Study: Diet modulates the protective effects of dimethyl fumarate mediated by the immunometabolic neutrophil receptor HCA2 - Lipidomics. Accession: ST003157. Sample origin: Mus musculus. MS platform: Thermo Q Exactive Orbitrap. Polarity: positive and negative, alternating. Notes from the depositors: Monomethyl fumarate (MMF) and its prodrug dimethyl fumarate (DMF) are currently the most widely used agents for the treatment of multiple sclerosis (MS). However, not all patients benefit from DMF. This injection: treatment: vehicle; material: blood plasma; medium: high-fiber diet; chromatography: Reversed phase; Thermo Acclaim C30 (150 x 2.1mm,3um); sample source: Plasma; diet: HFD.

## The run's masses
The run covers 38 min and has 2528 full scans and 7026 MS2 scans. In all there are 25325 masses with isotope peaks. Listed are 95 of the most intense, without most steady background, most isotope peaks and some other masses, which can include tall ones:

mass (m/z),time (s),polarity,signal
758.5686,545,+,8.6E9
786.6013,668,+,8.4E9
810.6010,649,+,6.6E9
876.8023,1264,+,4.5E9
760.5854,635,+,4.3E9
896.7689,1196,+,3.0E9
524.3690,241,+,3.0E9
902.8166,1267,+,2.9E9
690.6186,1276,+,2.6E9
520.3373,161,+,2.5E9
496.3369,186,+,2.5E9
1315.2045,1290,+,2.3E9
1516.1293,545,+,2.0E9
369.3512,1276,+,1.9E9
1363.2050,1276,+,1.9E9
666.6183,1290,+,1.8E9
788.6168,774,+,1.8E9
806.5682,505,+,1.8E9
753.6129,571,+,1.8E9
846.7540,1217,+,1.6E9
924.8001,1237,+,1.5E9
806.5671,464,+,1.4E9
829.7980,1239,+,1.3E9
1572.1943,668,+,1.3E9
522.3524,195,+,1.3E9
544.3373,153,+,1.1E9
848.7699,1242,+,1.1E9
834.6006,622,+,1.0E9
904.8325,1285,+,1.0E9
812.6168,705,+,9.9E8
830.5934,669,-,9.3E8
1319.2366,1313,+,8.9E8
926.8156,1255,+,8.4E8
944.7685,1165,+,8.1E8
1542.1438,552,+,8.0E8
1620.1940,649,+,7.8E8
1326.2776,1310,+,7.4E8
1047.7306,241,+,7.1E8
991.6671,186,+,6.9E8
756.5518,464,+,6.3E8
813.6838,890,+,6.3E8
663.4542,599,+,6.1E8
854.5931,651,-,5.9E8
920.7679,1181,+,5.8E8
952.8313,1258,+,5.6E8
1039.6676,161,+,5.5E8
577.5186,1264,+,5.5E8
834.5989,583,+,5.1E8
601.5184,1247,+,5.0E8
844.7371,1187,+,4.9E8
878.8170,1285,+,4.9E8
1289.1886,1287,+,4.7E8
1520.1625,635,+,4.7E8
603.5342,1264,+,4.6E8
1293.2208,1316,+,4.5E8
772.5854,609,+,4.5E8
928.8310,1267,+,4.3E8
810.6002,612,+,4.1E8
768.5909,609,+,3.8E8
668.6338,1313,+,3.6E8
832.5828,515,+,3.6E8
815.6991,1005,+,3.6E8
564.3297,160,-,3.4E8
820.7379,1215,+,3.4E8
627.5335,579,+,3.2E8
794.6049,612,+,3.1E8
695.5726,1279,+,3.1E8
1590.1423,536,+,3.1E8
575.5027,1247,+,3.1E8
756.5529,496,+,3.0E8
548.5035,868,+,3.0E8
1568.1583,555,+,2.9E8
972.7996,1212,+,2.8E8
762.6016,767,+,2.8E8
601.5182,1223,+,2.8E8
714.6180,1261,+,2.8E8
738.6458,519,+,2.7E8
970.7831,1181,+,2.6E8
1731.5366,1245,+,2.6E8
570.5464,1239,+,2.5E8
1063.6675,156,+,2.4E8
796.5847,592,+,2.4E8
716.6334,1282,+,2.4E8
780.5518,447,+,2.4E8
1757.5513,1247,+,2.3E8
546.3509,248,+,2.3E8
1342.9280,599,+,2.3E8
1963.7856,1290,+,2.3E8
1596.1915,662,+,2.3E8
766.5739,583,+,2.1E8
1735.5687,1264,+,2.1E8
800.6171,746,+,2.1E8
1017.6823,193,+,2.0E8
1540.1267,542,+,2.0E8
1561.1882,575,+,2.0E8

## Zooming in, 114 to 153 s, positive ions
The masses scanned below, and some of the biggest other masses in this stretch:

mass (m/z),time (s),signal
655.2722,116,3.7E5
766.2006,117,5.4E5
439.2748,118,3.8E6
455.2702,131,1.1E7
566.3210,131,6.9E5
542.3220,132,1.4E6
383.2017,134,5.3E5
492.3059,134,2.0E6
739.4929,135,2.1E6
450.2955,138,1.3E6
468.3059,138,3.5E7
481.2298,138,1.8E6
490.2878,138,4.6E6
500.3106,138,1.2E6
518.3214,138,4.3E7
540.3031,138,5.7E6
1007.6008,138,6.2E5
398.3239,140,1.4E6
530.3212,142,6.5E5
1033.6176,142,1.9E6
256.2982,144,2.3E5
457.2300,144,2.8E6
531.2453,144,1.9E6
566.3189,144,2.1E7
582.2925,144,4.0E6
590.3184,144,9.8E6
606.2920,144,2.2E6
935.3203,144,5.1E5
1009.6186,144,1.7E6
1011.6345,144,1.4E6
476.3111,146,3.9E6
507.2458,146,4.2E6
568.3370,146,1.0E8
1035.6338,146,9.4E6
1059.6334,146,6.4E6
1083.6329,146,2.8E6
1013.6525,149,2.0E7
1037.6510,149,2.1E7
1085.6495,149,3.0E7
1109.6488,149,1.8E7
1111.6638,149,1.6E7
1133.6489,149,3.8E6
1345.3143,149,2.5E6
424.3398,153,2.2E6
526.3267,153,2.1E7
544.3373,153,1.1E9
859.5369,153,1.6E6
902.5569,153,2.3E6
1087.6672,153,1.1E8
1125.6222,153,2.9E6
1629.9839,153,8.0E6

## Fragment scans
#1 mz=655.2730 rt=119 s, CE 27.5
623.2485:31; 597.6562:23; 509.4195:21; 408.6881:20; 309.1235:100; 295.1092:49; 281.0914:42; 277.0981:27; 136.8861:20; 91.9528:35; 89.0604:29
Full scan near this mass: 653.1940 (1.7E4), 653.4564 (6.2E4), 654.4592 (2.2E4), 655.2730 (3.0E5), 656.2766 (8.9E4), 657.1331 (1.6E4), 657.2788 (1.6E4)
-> Precursor loses CH4O to 623.2485. Small ions: 89.0604 C4H9O2+. Often a marker: 89.0604 (polyethylene glycol unit); isomers are possible.

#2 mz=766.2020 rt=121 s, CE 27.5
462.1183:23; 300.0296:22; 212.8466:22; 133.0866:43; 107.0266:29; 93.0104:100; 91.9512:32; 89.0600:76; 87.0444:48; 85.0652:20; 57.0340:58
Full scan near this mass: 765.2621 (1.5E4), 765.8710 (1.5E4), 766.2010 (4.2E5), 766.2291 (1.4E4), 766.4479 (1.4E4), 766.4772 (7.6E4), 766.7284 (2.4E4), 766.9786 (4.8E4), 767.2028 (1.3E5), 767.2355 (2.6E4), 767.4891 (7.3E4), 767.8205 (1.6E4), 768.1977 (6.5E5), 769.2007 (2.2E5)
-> Small ions: 89.0600 C4H9O2+, 87.0444 C4H7O2+, 57.0340 C3H5O+. Often a marker: 89.0600 (polyethylene glycol unit); isomers are possible.

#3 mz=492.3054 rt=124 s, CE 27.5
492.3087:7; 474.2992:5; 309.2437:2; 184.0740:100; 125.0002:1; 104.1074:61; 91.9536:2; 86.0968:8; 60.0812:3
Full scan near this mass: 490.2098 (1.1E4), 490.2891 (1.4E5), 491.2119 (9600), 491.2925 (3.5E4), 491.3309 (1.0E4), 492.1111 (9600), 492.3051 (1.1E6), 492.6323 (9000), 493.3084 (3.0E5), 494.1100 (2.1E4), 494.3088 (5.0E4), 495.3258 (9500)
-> [M+H]+ of LPC 16:2, C24H46NO7P (rule-based lipid annotation).
Fragment ions: 86.0968: C5H12N+; 104.1074: C5H14NO+; 184.0740: C5H15NO4P+; 474.2992: C24H45NO6P+ (H2O lost); 492.3087: precursor

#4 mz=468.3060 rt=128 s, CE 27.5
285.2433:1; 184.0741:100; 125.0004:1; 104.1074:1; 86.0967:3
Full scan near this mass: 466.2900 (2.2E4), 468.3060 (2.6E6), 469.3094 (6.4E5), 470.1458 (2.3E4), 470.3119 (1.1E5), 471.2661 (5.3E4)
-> Ion formula C22H47NO7P+; adduct and structure open. Confidence 1.00.
Fragment ions: 184.0741: C5H15NO4P+

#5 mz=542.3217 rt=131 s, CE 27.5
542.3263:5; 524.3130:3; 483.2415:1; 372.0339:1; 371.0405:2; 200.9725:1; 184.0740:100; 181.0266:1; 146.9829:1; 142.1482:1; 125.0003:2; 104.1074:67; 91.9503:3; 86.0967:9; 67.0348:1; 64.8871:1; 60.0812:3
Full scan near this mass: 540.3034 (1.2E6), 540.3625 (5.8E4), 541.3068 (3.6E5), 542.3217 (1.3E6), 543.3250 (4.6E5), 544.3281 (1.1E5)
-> LPC 20:5, C28H48NO7P, [M+H]+; lysophosphatidylcholine by its class-specific fragments.
Fragment ions: 86.0967: C5H12N+; 104.1074: C5H14NO+; 184.0740: C5H15NO4P+; 542.3263: precursor

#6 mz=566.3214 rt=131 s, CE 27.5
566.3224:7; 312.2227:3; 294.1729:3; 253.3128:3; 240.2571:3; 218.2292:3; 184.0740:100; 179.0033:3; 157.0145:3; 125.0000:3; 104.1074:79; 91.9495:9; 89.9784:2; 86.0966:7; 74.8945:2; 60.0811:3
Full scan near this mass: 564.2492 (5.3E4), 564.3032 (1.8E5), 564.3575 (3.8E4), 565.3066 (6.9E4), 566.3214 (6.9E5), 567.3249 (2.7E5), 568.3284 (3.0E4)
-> Ion formula C28H50NNaO7P+; adduct and structure open. Confidence 0.98.
Fragment ions: 86.0966: C5H12N+; 104.1074: C5H14NO+; 566.3224: precursor

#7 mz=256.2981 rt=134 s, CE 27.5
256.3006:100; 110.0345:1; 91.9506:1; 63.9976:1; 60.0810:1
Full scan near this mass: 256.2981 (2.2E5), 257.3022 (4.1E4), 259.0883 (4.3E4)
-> Ion formula C17H38N+; adduct and structure open. This scan alone may not settle the call.

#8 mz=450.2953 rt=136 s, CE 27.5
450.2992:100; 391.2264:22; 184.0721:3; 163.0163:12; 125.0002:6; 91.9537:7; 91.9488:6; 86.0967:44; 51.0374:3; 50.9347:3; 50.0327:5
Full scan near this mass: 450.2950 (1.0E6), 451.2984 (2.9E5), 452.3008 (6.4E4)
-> Comes out with scan 4, and together they fit one molecule, C22H46NO7P, as [M+H]+ there and [M+H-H2O]+ here. The ion is then C22H45NO6P+.
Fragment ions: 86.0967: C5H12N+; 125.0002: C2H6O4P+; 163.0163: C5H8O4P+; 391.2264: C19H36O6P+ (C3H9N lost); 450.2992: precursor

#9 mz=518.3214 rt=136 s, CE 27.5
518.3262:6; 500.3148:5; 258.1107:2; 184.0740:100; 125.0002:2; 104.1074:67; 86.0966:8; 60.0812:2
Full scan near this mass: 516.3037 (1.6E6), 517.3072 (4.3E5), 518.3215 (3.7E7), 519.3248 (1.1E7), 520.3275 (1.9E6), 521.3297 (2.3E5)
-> [M+H]+ of LPC 18:3, C26H48NO7P (rule-based lipid annotation).
Fragment ions: 86.0966: C5H12N+; 104.1074: C5H14NO+; 184.0740: C5H15NO4P+; 500.3148: C26H47NO6P+ (H2O lost); 518.3262: precursor

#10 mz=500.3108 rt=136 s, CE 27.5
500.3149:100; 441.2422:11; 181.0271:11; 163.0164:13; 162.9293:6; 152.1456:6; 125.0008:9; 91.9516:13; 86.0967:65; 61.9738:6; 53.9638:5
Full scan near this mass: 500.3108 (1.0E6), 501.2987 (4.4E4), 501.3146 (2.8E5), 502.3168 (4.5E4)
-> Small ions: 86.0967 C5H12N+. Often a marker: 86.0967 (leucine or isoleucine immonium); isomers are possible. Candidate ion formulas, none certain: C24H48NNaO6P+ 0.25; C26H47NO6P+ 0.13.

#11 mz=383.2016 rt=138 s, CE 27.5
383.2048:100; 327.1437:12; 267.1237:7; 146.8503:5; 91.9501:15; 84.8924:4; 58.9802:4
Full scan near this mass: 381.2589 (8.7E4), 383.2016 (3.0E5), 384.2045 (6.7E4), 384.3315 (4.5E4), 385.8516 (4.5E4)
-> Ion formula C18H32NaO7+; adduct and structure open. This scan alone may not settle the call.

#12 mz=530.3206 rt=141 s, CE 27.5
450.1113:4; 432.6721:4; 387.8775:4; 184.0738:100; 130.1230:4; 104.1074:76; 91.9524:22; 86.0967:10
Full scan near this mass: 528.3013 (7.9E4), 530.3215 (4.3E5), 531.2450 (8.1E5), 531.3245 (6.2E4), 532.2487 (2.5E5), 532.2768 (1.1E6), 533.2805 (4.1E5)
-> Ion C27H49NO7P+, likely [M+H]+ of C27H48NO7P; structure open. Confidence 0.82.
Fragment ions: 86.0967: C5H12N+; 104.1074: C5H14NO+; 130.1230: C7H16NO+; 184.0738: C5H15NO4P+

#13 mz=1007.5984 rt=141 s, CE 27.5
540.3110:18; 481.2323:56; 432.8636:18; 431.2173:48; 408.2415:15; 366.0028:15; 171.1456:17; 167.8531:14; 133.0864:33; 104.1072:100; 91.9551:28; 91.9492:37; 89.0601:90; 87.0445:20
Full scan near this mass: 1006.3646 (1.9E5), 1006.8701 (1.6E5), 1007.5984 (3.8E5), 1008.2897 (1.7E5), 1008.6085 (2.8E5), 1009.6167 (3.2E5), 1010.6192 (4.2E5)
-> Small ions: 104.1072 C5H14NO+, 89.0601 C4H9O2+, 87.0445 C4H7O2+. Often a marker: 104.1072 (choline), 89.0601 (polyethylene glycol unit); isomers are possible.

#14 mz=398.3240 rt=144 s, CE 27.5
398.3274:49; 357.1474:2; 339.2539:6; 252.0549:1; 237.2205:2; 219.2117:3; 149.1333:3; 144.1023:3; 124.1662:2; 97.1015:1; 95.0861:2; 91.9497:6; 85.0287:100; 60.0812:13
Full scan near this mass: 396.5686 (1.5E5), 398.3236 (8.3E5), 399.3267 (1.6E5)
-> Lipid: CAR 16:1 (C23H43NO4, [M+H]+). Double-bond position and branching are not determined.
Fragment ions: 60.0812: C3H10N+; 85.0287: C4H5O2+; 339.2539: C20H35O4+ (C3H9N lost); 398.3274: precursor

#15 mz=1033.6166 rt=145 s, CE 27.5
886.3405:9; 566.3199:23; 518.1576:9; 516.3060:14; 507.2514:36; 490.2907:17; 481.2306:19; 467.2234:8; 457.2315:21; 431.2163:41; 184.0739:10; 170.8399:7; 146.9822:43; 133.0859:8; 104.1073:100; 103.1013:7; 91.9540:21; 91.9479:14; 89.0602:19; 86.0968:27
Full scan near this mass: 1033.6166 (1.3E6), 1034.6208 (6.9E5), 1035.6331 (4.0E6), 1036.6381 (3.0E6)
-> Tentatively the lipid LPC 17:2 (C25H48NO7P, [2M+Na]+). Another ion of the same compound would help confirm this. Confidence 0.82.
Fragment ions: 86.0968: C5H12N+; 104.1073: C5H14NO+; 146.9822: C2H5NaO4P+

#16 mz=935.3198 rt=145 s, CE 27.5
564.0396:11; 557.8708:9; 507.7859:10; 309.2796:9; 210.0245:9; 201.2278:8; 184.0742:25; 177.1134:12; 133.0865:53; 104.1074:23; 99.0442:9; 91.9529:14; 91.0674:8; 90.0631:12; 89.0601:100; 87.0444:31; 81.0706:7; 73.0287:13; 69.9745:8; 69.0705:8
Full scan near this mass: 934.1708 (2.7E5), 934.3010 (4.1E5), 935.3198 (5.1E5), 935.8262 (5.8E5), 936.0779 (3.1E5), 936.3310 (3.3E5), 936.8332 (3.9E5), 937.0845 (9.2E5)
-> Small ions: 104.1074 C5H14NO+, 89.0601 C4H9O2+, 87.0444 C4H7O2+, 81.0706 C6H9+, 73.0287 C3H5O2+, 69.0705 C5H9+. Often a marker: 104.1074 (choline), 89.0601 (polyethylene glycol unit); isomers are possible.

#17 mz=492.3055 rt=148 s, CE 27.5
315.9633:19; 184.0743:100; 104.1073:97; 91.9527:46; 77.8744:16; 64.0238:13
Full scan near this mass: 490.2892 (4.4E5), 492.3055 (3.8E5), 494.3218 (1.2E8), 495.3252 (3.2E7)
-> [M+H]+ of LPC 16:2, C24H46NO7P (rule-based lipid annotation).
Fragment ions: 104.1073: C5H14NO+; 184.0743: C5H15NO4P+

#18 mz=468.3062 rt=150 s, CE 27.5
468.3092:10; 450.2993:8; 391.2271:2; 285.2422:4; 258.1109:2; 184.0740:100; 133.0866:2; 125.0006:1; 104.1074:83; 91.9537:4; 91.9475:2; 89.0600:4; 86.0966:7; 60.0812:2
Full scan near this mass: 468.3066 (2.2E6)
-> lysophosphatidylcholine; LPC 14:0; C22H46NO7P; [M+H]+.
Fragment ions: 86.0966: C5H12N+; 104.1074: C5H14NO+; 184.0740: C5H15NO4P+; 450.2993: C22H45NO6P+ (H2O lost); 468.3092: precursor

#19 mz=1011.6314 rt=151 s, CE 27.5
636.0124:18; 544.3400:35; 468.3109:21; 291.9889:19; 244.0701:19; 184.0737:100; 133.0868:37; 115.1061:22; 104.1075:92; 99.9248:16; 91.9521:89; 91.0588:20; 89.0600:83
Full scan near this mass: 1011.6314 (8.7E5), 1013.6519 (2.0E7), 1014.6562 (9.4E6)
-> Appears at about the same time as scan 15, and together they fit one molecule, C25H48NO7P, as [2M+Na]+ there and [2M+H]+ here. Tentatively the lipid LPC 17:2 (C25H48NO7P, [2M+H]+). Another ion of the same compound would help confirm this. Confidence 0.59.
Fragment ions: 104.1075: C5H14NO+; 184.0737: C5H15NO4P+

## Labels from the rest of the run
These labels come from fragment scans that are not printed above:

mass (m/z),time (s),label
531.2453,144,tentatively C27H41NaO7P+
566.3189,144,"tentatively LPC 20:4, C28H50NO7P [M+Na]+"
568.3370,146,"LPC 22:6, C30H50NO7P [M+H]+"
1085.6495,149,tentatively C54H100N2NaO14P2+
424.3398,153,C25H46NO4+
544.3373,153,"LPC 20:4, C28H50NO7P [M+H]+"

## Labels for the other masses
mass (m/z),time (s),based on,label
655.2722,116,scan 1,unassigned
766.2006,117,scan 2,unassigned
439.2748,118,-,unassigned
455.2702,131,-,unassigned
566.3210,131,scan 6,C28H50NNaO7P+
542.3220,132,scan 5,"LPC 20:5, C28H48NO7P [M+H]+"
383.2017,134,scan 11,probably C18H32NaO7+
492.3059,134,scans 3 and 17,"LPC 16:2, C24H46NO7P [M+H]+"
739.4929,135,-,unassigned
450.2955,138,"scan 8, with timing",probably [M+H-H2O]+ of the molecule that gives 468.3059 (LPC 14:0)
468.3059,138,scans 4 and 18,"LPC 14:0, C22H46NO7P [M+H]+"
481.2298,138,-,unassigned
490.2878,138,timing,probably [M+Na]+ of the molecule that gives 468.3059 (LPC 14:0)
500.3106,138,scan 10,unassigned
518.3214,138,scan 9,"LPC 18:3, C26H48NO7P [M+H]+"
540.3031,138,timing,probably [M+Na]+ of the molecule that gives 518.3214 (LPC 18:3)
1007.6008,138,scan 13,unassigned
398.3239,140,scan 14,"CAR 16:1, C23H43NO4 [M+H]+"
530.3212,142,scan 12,probably C27H48NO7P [M+H]+
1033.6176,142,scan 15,"tentatively LPC 17:2, C25H48NO7P [2M+Na]+"
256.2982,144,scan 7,probably C17H38N+
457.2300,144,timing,probably an in-source fragment of the molecule that gives 1033.6176 (tentatively LPC 17:2)
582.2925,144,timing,probably [M+K]+ of the molecule that gives 566.3189 (tentatively LPC 20:4)
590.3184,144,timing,probably [M+Na]+ of the molecule that gives 568.3370 (LPC 22:6)
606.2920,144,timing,probably [M+K]+ of the molecule that gives 568.3370 (LPC 22:6)
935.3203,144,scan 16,unassigned
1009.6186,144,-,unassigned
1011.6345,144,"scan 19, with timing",probably [2M+H]+ of the molecule that gives 1033.6176 (tentatively LPC 17:2)
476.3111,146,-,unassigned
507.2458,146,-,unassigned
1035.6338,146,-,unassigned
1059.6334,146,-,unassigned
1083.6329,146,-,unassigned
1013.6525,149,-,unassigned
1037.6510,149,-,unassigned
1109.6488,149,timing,probably [2M+Na]+ of the molecule that gives 544.3373 (LPC 20:4)
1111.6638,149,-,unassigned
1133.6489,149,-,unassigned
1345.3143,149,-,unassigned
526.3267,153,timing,probably [M+H-H2O]+ of the molecule that gives 544.3373 (LPC 20:4)
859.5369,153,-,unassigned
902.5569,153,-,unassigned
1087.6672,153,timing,probably [2M+H]+ of the molecule that gives 544.3373 (LPC 20:4)
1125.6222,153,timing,probably [2M+K]+ of the molecule that gives 544.3373 (LPC 20:4)
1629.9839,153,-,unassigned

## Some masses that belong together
- At 138 s, 2 masses probably come from one molecule, LPC 18:3 (C26H48NO7P): 518.3214 [M+H]+ and 540.3031 [M+Na]+.
- At 138 s, 3 masses probably come from one molecule, LPC 14:0 (C22H46NO7P): 468.3059 [M+H]+, 490.2878 [M+Na]+ and 450.2955 [M+H-H2O]+.
- At 142 s, 3 masses probably come from one molecule, tentatively LPC 17:2 (C25H48NO7P): 1033.6176 [2M+Na]+, 1011.6345 [2M+H]+ and 457.2300 fragment.
- At 144 s, 2 masses probably come from one molecule, tentatively LPC 20:4 (C28H50NO7P): 566.3189 [M+Na]+ and 582.2925 [M+K]+.
- At 146 s, 3 masses probably come from one molecule, LPC 22:6 (C30H50NO7P): 568.3370 [M+H]+, 590.3184 [M+Na]+ and 606.2920 [M+K]+.
- At 153 s, 5 masses probably come from one molecule, LPC 20:4 (C28H50NO7P): 544.3373 [M+H]+, 526.3267 [M+H-H2O]+, 1087.6672 [2M+H]+, 1109.6488 [2M+Na]+ and 1125.6222 [2M+K]+.